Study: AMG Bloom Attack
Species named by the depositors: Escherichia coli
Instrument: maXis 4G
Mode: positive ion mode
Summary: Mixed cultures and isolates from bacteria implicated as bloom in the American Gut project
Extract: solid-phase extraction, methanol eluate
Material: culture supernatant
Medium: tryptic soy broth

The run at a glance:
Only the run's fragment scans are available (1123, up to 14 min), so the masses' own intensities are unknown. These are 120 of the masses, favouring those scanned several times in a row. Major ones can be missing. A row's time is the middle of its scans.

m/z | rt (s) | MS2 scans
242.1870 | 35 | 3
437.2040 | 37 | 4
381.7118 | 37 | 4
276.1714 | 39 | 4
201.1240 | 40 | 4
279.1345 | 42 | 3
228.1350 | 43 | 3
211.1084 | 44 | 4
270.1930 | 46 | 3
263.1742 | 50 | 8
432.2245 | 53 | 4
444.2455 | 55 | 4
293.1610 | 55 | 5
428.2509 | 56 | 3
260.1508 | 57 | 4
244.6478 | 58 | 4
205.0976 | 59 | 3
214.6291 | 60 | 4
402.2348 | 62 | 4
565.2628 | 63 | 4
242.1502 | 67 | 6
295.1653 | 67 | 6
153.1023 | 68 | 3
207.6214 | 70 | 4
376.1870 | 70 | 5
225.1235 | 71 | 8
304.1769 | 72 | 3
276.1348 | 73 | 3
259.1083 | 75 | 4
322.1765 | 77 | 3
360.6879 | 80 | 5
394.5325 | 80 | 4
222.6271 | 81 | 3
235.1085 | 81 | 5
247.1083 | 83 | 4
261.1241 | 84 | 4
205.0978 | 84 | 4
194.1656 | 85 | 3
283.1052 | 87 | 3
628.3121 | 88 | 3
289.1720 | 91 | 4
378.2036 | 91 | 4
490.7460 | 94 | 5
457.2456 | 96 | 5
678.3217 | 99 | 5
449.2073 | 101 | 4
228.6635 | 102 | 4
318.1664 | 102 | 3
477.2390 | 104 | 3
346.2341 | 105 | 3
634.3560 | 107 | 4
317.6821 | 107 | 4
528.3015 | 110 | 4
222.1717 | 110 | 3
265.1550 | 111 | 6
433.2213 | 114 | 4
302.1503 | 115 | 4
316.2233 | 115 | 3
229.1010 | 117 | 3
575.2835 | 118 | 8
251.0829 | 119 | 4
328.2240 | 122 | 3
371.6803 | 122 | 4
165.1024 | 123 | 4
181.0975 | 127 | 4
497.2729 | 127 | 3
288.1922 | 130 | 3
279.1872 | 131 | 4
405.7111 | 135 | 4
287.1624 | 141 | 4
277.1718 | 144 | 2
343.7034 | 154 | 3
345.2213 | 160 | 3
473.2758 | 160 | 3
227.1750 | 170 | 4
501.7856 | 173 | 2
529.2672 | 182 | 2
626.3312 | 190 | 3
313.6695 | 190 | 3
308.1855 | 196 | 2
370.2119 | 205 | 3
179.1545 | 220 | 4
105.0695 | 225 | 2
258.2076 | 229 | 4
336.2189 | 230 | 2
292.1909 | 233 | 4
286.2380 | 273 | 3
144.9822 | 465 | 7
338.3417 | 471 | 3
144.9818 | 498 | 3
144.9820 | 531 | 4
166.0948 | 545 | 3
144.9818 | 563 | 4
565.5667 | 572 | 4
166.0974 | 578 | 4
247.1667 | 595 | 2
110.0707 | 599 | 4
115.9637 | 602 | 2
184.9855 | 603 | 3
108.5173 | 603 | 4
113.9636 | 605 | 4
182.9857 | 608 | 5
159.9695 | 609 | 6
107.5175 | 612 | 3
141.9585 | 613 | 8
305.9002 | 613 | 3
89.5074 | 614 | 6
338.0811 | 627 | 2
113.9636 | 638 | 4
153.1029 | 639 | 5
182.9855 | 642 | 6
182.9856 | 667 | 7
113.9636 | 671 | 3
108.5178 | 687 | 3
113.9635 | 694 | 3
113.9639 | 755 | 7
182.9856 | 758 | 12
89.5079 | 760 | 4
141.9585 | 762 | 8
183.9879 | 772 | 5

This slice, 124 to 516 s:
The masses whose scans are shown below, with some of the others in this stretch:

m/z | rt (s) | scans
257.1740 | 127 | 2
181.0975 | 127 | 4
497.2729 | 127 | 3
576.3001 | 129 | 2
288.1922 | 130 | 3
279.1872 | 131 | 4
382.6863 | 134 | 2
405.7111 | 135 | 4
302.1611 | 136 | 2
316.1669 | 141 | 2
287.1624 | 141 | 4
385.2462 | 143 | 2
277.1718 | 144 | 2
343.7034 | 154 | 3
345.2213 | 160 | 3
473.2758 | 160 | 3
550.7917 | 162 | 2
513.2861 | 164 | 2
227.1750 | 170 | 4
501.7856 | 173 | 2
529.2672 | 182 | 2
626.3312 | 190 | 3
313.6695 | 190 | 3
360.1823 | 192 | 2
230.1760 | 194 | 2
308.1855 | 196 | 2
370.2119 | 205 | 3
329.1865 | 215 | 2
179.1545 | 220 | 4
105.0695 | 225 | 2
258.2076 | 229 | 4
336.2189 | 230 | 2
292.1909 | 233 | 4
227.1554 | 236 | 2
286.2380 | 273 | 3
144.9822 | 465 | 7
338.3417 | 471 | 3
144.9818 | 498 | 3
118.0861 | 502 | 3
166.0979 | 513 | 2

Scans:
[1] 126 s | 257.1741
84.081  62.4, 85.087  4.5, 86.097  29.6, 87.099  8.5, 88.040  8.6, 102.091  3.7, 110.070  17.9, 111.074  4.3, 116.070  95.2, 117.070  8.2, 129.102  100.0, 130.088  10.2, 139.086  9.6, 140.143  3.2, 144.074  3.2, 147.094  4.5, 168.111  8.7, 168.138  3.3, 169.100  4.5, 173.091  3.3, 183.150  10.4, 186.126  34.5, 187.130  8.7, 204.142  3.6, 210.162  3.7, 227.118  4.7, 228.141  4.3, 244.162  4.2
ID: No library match. Formula: undetermined. Fragments with one fitting formula: 86.097 C5H12N+, 84.081 C5H10N+. Commonly read as 86.097 (leucine or isoleucine immonium), 84.081 (lysine or pipecolate immonium), though other structures fit.

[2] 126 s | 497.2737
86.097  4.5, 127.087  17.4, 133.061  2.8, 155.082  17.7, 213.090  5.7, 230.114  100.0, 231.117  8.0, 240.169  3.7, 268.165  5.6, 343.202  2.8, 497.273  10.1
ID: Tentatively CCC(C)C(NC(=O)C1CCCN1C(=O)CN)C(=O)N1CCCC1C(=O)NC(CC(N)=O)C(=O)O or a related isomer (C22H36N6O7, [M+H]+). Class: Polypeptides.
Annotated peaks:
497.273: precursor
268.165: C13H22N3O3+
230.114: C9H16N3O4+
155.082: C7H11N2O2+
127.087: C6H11N2O+
86.097: C5H12N+

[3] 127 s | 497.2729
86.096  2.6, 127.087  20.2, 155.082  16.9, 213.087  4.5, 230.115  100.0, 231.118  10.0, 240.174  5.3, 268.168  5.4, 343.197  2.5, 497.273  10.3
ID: Tentatively CCC(C)C(NC(=O)C1CCCN1C(=O)CN)C(=O)N1CCCC1C(=O)NC(CC(N)=O)C(=O)O or a related isomer (C22H36N6O7, [M+H]+). Class: Polypeptides.
Annotated peaks:
497.273: precursor
240.174: C17H22N+
230.115: C9H16N3O4+
155.082: C7H11N2O2+
127.087: C6H11N2O+

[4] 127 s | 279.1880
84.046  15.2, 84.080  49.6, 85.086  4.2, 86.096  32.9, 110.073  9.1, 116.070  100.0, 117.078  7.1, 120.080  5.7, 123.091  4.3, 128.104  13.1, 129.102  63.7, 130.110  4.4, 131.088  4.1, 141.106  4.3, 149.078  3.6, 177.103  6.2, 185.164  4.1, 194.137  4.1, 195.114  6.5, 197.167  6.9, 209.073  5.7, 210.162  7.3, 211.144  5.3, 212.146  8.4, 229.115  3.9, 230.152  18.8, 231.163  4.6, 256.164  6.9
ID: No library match. Formula: undetermined. Fragments with one fitting formula: 86.096 C5H12N+, 84.080 C5H10N+. Commonly read as 86.096 (leucine or isoleucine immonium), 84.080 (lysine or pipecolate immonium), though other structures fit.

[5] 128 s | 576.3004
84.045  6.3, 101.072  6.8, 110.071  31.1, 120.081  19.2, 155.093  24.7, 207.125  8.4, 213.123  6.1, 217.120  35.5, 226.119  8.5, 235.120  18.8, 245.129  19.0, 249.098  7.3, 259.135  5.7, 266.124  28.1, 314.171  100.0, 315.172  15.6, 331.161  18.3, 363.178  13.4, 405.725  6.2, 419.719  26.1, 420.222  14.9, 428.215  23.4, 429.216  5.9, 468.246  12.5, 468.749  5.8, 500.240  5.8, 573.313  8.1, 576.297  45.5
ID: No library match. Formula: undetermined. Fragments with one fitting formula: 101.072 C4H9N2O+, 84.045 C4H6NO+.

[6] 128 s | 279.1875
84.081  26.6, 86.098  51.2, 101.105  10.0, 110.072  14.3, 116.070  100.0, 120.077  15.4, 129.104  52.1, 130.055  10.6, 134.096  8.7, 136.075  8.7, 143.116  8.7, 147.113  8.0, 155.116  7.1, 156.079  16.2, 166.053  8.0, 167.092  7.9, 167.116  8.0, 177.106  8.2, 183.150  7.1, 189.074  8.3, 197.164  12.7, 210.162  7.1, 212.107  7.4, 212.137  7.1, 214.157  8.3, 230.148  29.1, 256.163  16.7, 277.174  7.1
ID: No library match. Formula: undetermined. Fragments with one fitting formula: 129.104 C6H13N2O+, 116.070 C5H10NO2+, 86.098 C5H12N+, 84.081 C5H10N+. Commonly read as 86.098 (leucine or isoleucine immonium), 84.081 (lysine or pipecolate immonium), though other structures fit.

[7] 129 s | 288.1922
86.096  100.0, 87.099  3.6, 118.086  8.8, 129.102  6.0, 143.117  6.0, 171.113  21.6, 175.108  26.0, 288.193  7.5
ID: Tentatively Ile-Gly-Val, CCC(C)C(N)C(=O)NCC(=O)NC(C(=O)O)C(C)C or a related isomer (C13H25N3O4, [M+H]+). Class: Polypeptides.
Annotated peaks:
288.193: precursor
175.108: C7H15N2O3+
171.113: C8H15N2O2+
143.117: C7H15N2O+
129.102: C6H13N2O+
118.086: C5H12NO2+
86.096: C5H12N+

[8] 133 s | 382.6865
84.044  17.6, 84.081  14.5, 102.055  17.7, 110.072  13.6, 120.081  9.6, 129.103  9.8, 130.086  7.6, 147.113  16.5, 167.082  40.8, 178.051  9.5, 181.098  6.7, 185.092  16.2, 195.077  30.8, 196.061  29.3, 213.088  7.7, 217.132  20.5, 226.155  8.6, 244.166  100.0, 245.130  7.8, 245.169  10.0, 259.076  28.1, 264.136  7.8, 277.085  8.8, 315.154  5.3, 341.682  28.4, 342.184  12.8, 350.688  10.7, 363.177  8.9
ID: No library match. Formula: undetermined. Fragments with one fitting formula: 102.055 C4H8NO2+, 84.081 C5H10N+.

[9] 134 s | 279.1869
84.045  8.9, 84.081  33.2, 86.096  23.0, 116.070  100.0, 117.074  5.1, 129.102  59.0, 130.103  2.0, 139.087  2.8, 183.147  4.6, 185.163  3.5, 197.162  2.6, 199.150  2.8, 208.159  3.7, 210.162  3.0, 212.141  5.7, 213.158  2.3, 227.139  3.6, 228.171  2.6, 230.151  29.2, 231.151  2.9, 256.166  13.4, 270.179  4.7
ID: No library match. Formula: undetermined. Fragments with one fitting formula: 116.070 C5H10NO2+, 86.096 C5H12N+, 84.081 C5H10N+. Commonly read as 86.096 (leucine or isoleucine immonium), 84.081 (lysine or pipecolate immonium), though other structures fit.

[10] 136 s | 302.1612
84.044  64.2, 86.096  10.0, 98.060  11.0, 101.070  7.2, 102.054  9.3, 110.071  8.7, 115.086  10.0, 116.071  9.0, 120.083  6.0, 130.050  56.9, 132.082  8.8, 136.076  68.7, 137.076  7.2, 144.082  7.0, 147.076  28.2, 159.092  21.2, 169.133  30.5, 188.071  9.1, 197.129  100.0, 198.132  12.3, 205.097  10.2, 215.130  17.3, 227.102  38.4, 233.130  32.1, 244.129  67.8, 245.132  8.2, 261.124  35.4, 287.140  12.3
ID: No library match. Formula: undetermined. Fragments with one fitting formula: 116.071 C5H10NO2+, 115.086 C5H11N2O+, 102.054 C4H8NO2+, 101.070 C4H9N2O+, 86.096 C5H12N+.

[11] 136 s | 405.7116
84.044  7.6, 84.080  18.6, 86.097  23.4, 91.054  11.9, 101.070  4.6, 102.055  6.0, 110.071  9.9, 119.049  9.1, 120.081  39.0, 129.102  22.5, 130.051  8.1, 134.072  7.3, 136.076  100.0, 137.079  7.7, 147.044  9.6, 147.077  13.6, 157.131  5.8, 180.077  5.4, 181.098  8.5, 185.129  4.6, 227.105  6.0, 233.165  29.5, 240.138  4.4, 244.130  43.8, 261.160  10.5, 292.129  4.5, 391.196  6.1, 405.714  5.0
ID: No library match. Formula: undetermined. Fragments with one fitting formula: 102.055 C4H8NO2+, 91.054 C7H7+, 86.097 C5H12N+, 84.080 C5H10N+. Commonly read as 86.097 (leucine or isoleucine immonium), 84.080 (lysine or pipecolate immonium), though other structures fit.

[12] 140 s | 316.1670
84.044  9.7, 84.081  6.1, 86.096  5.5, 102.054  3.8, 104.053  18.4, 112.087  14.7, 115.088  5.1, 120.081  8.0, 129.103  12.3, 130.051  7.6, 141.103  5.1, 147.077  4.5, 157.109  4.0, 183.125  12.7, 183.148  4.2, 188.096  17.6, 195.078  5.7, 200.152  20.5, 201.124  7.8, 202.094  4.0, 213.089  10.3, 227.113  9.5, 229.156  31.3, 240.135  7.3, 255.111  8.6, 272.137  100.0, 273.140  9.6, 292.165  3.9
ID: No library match. Candidate ion formulas, none certain: C17H22N3O3+, score 0.17. Fragments with one fitting formula: 120.081 C8H10N+, 115.088 C5H11N2O+, 86.096 C5H12N+, 84.081 C5H10N+.

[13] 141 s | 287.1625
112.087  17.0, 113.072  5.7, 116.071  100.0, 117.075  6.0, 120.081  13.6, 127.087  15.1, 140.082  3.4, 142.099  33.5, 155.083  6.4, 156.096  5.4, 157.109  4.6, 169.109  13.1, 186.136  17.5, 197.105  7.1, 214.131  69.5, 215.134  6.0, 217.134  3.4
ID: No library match. Formula: undetermined. Fragments with one fitting formula: 120.081 C8H10N+, 116.071 C5H10NO2+, 113.072 C5H9N2O+.

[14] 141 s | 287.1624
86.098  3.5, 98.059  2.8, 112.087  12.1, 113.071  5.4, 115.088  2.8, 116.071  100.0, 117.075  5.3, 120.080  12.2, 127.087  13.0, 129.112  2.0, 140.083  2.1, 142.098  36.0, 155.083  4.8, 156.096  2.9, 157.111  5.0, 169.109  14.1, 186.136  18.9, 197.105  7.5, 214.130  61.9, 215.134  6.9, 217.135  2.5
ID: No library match. Formula: undetermined. Fragments with one fitting formula: 116.071 C5H10NO2+, 113.071 C5H9N2O+.

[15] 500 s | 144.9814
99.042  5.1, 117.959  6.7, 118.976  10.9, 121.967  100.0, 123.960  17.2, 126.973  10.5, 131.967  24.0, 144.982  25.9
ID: Reads as inorganic or metal-containing ion.

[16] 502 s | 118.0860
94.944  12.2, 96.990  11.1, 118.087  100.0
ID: Tentative composition C5H12NO2+. A better scan would help confirm this.

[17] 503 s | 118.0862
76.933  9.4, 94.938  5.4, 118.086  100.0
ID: Tentative composition C5H12NO2+. A better scan would help confirm this.

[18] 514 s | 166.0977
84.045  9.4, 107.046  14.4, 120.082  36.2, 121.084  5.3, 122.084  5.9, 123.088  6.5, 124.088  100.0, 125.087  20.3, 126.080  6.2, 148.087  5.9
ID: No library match. Candidate ion formulas, none certain: C8H12N3O+, score 0.81. If right, neutral C8H11N3O, [M+H]+. Under C8H12N3O+: fragment formulas: 148.087 C8H10N3+, 124.088 C6H10N3+, 84.045 C4H6NO+. Losses from the precursor: C2H2O to 124.088.

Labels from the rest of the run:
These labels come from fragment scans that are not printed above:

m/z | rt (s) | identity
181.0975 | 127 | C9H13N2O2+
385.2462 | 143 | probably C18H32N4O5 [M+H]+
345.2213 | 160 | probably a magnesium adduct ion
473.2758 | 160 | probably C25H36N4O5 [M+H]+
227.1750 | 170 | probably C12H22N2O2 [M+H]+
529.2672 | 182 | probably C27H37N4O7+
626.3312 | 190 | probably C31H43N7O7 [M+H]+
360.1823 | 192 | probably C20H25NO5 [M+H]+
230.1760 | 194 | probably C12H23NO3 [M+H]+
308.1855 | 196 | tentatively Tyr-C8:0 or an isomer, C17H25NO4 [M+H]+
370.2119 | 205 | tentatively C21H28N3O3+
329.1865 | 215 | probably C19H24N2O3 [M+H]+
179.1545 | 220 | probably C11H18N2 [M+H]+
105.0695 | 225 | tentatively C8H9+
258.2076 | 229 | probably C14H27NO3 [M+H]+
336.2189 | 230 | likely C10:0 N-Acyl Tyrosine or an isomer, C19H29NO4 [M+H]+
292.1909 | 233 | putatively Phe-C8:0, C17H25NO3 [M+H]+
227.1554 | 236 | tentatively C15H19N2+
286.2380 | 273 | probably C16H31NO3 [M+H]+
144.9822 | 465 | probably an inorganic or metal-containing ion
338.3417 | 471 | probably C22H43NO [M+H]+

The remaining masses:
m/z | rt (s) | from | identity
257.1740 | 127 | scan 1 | unknown
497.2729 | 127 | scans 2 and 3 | tentatively CCC(C)C(NC(=O)C1CCCN1C(=O)CN)C(=O)N1CCCC1C(=O)NC(CC(N)=O)C(=O)O or an isomer, C22H36N6O7 [M+H]+
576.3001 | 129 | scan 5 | unknown
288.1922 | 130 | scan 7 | tentatively Ile-Gly-Val or an isomer, C13H25N3O4 [M+H]+
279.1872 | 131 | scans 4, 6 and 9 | unknown
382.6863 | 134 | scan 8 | unknown
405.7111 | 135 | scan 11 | unknown
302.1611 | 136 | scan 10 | unknown
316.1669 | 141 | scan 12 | unknown
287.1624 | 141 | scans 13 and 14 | unknown
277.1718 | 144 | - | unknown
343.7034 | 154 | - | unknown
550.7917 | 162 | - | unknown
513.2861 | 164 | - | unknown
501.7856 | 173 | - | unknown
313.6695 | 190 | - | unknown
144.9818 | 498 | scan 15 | probably an inorganic or metal-containing ion
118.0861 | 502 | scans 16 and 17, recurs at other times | tentatively C5H12NO2+ (perhaps background, or a peak's tail)
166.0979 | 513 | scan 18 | unknown